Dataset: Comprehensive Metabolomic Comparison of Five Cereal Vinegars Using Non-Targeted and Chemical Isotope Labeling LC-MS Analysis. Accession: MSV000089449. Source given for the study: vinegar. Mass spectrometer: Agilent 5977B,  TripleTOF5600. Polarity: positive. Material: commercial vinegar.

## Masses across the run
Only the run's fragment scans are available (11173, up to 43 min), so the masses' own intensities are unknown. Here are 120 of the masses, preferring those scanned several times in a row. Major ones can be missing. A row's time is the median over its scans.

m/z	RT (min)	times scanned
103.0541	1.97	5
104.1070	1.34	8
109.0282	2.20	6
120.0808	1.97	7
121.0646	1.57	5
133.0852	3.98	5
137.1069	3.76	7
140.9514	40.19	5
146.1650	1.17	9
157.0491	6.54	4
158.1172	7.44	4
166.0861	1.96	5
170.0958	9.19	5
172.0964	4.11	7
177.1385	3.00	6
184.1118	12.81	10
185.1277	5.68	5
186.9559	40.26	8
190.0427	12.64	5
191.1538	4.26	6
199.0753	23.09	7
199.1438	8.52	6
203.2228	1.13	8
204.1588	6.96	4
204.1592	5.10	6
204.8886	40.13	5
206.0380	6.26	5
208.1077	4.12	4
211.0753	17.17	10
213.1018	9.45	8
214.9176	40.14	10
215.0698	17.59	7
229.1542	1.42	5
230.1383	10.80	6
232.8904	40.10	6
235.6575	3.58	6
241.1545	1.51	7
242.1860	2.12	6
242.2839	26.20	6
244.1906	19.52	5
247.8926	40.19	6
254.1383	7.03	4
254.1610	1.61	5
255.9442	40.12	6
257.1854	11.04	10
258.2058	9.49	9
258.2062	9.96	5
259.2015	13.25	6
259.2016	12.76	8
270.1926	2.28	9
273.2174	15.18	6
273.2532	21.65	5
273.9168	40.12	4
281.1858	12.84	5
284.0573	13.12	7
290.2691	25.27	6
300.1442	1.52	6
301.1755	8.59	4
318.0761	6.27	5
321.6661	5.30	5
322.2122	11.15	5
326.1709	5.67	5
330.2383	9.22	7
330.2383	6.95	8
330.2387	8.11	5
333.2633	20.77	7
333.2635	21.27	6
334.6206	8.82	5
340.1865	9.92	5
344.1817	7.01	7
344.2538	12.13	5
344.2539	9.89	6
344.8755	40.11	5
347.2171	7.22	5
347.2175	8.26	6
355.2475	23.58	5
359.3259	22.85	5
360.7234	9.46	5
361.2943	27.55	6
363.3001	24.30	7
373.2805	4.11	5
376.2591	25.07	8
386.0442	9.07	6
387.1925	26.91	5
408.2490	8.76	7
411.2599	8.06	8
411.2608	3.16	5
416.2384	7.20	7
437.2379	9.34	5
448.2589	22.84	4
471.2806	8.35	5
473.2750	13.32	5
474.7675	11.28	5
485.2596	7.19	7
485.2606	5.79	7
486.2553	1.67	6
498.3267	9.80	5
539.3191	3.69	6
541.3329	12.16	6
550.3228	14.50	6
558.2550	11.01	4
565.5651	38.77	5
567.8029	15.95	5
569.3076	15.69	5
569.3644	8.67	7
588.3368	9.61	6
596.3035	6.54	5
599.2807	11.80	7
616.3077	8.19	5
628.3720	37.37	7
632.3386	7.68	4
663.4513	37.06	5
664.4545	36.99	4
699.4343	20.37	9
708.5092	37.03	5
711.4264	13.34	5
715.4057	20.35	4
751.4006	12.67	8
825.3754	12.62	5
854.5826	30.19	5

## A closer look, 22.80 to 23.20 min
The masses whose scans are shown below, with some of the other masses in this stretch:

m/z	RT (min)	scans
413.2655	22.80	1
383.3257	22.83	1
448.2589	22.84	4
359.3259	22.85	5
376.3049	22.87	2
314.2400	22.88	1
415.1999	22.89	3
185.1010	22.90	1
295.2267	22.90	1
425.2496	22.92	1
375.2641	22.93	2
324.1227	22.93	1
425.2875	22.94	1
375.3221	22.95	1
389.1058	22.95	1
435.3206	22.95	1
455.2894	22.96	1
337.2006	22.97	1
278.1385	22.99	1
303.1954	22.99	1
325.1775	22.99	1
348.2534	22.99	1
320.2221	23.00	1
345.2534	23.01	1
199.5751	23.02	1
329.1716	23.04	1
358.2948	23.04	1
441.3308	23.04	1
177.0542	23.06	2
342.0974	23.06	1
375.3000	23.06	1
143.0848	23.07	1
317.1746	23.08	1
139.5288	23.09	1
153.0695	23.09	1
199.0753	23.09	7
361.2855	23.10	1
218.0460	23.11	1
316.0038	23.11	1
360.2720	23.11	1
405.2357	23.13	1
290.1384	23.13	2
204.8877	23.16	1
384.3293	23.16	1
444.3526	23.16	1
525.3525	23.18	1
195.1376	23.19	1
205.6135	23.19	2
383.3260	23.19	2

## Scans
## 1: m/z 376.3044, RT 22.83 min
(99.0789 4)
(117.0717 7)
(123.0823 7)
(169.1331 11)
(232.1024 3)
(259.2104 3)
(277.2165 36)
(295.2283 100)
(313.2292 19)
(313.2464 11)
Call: Ion C20H42NO5+, likely [M+NH4]+ of C20H38O5; structure open. Confidence 0.92. Likely class: Fatty Acyls.
Peaks: 295.2283 = C18H31O3+; 277.2165 = C18H29O2+
Ranked candidates for C20H38O5 [M+NH4]+: 9,13-dihydroxy-12-ethoxy-10-octadecenoic acid, CCCCCC(O)C(C=CC(O)CCCCCCCC(=O)O)OCC, p=0.07; 9,13-Dihydroxy-10-ethoxy-11-octadecenoic acid, CCCCCC(O)C=CC(OCC)C(O)CCCCCCCC(=O)O, p=0.05; 9-ethoxy-12,13-dihydroxyoctadec-10-enoic acid, CCCCCC(O)C(O)C=CC(CCCCCCCC(=O)O)OCC, p=0.04; other, p=0.84

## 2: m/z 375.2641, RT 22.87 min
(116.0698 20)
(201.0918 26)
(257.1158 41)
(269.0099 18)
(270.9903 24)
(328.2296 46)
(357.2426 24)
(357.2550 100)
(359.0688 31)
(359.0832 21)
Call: Ion formula probably C22H35N2O3+.

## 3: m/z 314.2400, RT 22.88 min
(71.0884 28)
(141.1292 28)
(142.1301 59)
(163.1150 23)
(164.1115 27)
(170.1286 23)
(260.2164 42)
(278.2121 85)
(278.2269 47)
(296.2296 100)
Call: Ion formula probably C18H33O4+. What was isolated is the M+1 isotope of that ion.

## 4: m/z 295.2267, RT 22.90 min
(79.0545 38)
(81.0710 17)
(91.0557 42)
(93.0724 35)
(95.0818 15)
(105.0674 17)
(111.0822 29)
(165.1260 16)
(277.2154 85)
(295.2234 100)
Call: Small ions: 81.0710 C6H9+, 79.0545 C6H7+. Formula: undetermined. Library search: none.

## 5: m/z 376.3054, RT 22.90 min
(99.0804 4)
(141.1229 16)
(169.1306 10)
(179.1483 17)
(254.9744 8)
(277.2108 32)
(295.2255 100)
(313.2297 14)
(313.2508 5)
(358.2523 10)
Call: Ion formula probably C20H42NO5+. The call may need more than this one scan. Confidence 0.64.
Peaks: 295.2255 = C18H31O3+

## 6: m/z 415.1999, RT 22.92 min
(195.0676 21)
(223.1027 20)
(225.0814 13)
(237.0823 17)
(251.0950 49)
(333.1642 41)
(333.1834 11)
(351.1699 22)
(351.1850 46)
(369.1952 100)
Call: Precursor loses CH2O2 to 369.1952, CH2O2 + H2O to 351.1850. Ranked ion formulas (unconfirmed): C18H31N4O5S+, score 0.16. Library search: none.

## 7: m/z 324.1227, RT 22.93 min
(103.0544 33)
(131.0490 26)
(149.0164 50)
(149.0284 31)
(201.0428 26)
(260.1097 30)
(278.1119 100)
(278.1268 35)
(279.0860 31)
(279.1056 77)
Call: Ion formula probably C19H18NO4+. Much of the strong signal is not assigned to this ion.

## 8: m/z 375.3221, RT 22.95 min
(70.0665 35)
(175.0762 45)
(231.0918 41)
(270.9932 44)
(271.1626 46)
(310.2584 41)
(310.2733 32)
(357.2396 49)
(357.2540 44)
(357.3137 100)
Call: Precursor loses H2O to 357.3137. Formula: undetermined. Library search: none.

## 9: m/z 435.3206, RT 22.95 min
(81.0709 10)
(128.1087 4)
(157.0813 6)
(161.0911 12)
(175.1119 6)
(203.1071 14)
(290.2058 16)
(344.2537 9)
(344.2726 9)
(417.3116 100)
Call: Ion formula probably C25H43N2O4+. Confidence 0.55.
Peaks: 417.3116 = C25H41N2O3+; 203.1071 = C13H15O2+; 175.1119 = C12H15O+; 161.0911 = C6H13N2O3+; 81.0709 = C6H9+

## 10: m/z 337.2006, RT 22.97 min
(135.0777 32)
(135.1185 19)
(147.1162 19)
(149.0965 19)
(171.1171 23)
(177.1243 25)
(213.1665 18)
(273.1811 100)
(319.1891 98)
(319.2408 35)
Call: Ion formula probably C19H29O5+.

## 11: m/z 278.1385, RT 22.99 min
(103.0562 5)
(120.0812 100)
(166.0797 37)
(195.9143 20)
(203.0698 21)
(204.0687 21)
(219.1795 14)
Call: Ion formula probably C15H20NO4+. Confidence 0.65.
Peaks: 203.0698 = C12H11O3+; 120.0812 = C8H10N+

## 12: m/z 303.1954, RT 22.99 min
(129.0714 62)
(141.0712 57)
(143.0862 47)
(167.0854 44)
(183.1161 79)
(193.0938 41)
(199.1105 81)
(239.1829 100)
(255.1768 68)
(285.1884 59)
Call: The ion is C19H27O3+.

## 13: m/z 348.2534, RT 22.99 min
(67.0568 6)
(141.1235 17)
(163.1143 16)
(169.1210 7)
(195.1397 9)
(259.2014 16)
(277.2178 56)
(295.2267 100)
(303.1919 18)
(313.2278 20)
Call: Ranked ion formulas (unconfirmed): C21H34NO3+, score 0.45. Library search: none.

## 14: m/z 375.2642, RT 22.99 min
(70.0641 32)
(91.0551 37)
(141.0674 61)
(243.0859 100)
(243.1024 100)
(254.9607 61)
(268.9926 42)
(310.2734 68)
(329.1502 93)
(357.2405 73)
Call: Ion formula probably C22H35N2O3+. This scan alone may not settle the call. Much of the strong signal is not assigned to this ion.

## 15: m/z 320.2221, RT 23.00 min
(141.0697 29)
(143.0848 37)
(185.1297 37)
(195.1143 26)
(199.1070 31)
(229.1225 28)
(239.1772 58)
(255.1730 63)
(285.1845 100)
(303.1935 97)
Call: The ion is C19H30NO3+.

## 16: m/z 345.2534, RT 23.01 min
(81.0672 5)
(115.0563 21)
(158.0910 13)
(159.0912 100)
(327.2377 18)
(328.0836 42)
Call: Ion formula probably C21H33N2O2+. Confidence 0.59.
Peaks: 159.0912 = C10H11N2+

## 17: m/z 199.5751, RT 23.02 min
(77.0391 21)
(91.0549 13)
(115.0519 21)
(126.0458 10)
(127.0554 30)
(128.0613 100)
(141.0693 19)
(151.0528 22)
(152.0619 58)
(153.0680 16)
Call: Formula: undetermined. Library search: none.

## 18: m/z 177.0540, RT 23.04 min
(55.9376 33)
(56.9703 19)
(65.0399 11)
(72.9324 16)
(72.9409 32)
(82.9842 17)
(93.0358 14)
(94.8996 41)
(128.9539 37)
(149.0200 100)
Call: Ion C10H9O3+, likely [M+H]+ of C10H8O3; structure open. Much of the strong signal is not assigned to this ion.

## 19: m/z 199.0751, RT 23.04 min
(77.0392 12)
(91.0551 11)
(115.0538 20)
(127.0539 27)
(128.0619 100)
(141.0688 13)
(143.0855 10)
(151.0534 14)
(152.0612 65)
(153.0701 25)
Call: The ion is C13H11O2+. Confidence 1.00.
Peaks: 153.0701 = C12H9+; 152.0612 = C12H8+•; 151.0534 = C12H7+; 143.0855 = C11H11+; 128.0619 = C10H8+•; 127.0539 = C10H7+; 115.0538 = C9H7+; 91.0551 = C7H7+; 77.0392 = C6H5+

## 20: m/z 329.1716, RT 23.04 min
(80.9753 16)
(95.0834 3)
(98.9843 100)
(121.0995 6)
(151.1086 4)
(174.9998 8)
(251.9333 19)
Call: Ion formula probably C13H30O7P+. Confidence 0.64.
Peaks: 174.9998 = C2H8O7P+; 98.9843 = H4O4P+

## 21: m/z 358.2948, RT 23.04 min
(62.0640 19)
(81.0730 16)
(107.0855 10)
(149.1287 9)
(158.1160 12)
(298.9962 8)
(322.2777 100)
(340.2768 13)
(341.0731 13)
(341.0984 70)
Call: Ion formula probably C20H40NO4+. Much of the strong signal is not assigned to this ion.

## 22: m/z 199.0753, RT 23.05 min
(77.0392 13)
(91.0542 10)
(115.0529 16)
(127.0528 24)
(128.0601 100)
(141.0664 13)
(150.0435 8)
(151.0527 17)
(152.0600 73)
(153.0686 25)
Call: Small ions: 91.0542 C7H7+, 77.0392 C6H5+. Formula: undetermined. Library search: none.

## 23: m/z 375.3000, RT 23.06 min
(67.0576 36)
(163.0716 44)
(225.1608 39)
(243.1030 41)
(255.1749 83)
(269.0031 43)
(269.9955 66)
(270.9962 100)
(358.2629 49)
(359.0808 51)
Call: Formula: undetermined. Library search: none.

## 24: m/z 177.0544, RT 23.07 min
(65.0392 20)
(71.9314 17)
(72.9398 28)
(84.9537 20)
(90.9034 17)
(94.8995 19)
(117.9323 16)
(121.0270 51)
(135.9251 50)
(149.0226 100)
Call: Ion C10H9O3+, likely [M+H]+ of C10H8O3; structure open. Much of the strong signal is not assigned to this ion.

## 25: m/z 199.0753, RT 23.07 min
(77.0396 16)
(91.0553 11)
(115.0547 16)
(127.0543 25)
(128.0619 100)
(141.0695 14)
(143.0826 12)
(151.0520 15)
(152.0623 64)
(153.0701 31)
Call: The ion is C13H11O2+. Confidence 1.00.
Peaks: 153.0701 = C12H9+; 152.0623 = C12H8+•; 141.0695 = C11H9+; 128.0619 = C10H8+•; 127.0543 = C10H7+; 115.0547 = C9H7+; 91.0553 = C7H7+; 77.0396 = C6H5+

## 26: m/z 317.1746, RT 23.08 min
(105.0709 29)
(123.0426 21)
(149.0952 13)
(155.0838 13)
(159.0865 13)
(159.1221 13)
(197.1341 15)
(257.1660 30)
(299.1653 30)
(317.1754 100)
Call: The ion is C19H25O4+.

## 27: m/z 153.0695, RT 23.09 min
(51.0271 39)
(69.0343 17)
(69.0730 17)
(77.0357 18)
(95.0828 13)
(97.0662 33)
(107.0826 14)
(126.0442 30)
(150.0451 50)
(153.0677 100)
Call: Formula: undetermined. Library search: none.

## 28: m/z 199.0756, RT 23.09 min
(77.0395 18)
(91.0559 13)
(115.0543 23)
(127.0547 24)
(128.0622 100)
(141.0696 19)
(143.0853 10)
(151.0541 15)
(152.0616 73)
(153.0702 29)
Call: The ion is C13H11O2+. Confidence 1.00.
Peaks: 153.0702 = C12H9+; 152.0616 = C12H8+•; 151.0541 = C12H7+; 143.0853 = C11H11+; 141.0696 = C11H9+; 128.0622 = C10H8+•; 127.0547 = C10H7+; 115.0543 = C9H7+; 77.0395 = C6H5+

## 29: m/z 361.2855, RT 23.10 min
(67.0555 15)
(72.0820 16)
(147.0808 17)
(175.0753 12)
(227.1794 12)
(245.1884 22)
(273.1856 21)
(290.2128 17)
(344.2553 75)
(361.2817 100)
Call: Small ions: 72.0820 C4H10N+, 67.0555 C5H7+. Formula: undetermined. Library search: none.

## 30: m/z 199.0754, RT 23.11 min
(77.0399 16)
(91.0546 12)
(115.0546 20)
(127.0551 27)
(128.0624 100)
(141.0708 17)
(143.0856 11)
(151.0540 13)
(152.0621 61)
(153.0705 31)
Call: The ion is C13H11O2+. Confidence 1.00.
Peaks: 153.0705 = C12H9+; 152.0621 = C12H8+•; 151.0540 = C12H7+; 143.0856 = C11H11+; 141.0708 = C11H9+; 128.0624 = C10H8+•; 127.0551 = C10H7+; 115.0546 = C9H7+; 91.0546 = C7H7+

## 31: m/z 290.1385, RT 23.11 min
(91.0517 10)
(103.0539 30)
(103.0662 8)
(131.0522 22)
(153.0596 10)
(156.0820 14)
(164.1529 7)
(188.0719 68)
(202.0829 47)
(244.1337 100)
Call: Ion C16H20NO4+, likely [M+H]+ of C16H19NO4; structure open. Confidence 0.93.
Peaks: 244.1337 = C15H18NO2+; 188.0719 = C11H10NO2+; 156.0820 = C11H10N+; 103.0539 = C8H7+

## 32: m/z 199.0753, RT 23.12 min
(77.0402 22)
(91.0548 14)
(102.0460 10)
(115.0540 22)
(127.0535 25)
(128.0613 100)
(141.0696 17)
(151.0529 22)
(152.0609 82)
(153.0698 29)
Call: Ion C13H11O2+, likely [M+H]+ of C13H10O2; structure open. Confidence 0.95.
Peaks: 153.0698 = C12H9+; 141.0696 = C11H9+; 128.0613 = C10H8+•; 127.0535 = C10H7+; 115.0540 = C9H7+; 91.0548 = C7H7+

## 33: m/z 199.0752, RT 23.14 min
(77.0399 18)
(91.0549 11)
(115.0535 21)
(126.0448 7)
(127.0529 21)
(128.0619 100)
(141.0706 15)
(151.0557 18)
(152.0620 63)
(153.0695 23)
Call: The ion is C13H11O2+. Confidence 1.00.
Peaks: 153.0695 = C12H9+; 152.0620 = C12H8+•; 141.0706 = C11H9+; 128.0619 = C10H8+•; 115.0535 = C9H7+; 91.0549 = C7H7+

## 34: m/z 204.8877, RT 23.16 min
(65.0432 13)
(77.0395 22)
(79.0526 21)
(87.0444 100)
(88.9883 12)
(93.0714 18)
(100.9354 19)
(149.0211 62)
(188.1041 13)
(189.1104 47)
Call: Formula: undetermined. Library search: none.

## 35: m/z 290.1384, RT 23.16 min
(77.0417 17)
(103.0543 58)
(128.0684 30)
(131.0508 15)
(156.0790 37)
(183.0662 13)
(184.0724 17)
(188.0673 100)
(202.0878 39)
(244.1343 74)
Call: Ion C16H20NO4+, likely [M+H]+ of C16H19NO4; structure open. Confidence 0.92.
Peaks: 244.1343 = C15H18NO2+; 202.0878 = C12H12NO2+; 183.0662 = C9H11O4+; 103.0543 = C8H7+

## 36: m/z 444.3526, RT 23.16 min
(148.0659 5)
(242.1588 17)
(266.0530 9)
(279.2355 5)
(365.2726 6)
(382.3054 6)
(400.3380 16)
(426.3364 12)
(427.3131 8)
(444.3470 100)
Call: Formula: undetermined. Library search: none.

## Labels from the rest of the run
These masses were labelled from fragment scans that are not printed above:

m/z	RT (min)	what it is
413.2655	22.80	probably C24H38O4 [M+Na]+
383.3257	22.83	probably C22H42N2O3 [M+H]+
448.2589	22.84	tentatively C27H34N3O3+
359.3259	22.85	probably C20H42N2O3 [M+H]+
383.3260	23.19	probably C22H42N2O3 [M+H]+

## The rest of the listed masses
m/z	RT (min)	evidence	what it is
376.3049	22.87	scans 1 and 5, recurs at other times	probably C20H38O5 [M+NH4]+ (perhaps background, or a peak's tail)
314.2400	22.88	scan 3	perhaps an isotope peak of C18H33O4+
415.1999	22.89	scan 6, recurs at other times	unlabelled (perhaps background, or a peak's tail)
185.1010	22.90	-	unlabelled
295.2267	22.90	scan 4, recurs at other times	unlabelled (perhaps background, or a peak's tail)
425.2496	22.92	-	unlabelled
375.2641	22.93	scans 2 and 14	tentatively C22H35N2O3+
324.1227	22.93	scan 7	tentatively C19H18NO4+ (the spectrum may be mixed)
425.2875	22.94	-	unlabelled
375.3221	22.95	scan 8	unlabelled
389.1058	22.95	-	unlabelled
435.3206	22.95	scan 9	tentatively C25H43N2O4+
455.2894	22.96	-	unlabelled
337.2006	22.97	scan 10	tentatively C19H29O5+
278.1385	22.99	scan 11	tentatively C15H20NO4+
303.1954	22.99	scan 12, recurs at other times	probably C19H27O3+ (perhaps background, or a peak's tail)
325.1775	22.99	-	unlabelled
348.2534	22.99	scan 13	unlabelled
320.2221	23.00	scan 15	probably C19H30NO3+
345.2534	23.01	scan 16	tentatively C21H33N2O2+
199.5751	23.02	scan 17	unlabelled
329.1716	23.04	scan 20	tentatively C13H30O7P+
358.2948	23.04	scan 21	tentatively C20H40NO4+ (the spectrum may be mixed)
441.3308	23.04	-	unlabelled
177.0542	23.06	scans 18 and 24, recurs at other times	probably C10H8O3 [M+H]+ (the spectrum may be mixed) (perhaps background, or a peak's tail)
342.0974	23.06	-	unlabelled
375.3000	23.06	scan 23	unlabelled
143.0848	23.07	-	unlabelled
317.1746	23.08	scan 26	probably C19H25O4+
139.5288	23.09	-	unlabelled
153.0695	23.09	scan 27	unlabelled
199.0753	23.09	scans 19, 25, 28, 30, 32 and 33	probably C13H10O2 [M+H]+
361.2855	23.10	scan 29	unlabelled
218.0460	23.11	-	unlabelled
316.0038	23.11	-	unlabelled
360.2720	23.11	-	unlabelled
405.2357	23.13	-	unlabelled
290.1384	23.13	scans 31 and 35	probably C16H19NO4 [M+H]+
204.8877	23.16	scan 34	unlabelled
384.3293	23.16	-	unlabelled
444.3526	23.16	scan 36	unlabelled
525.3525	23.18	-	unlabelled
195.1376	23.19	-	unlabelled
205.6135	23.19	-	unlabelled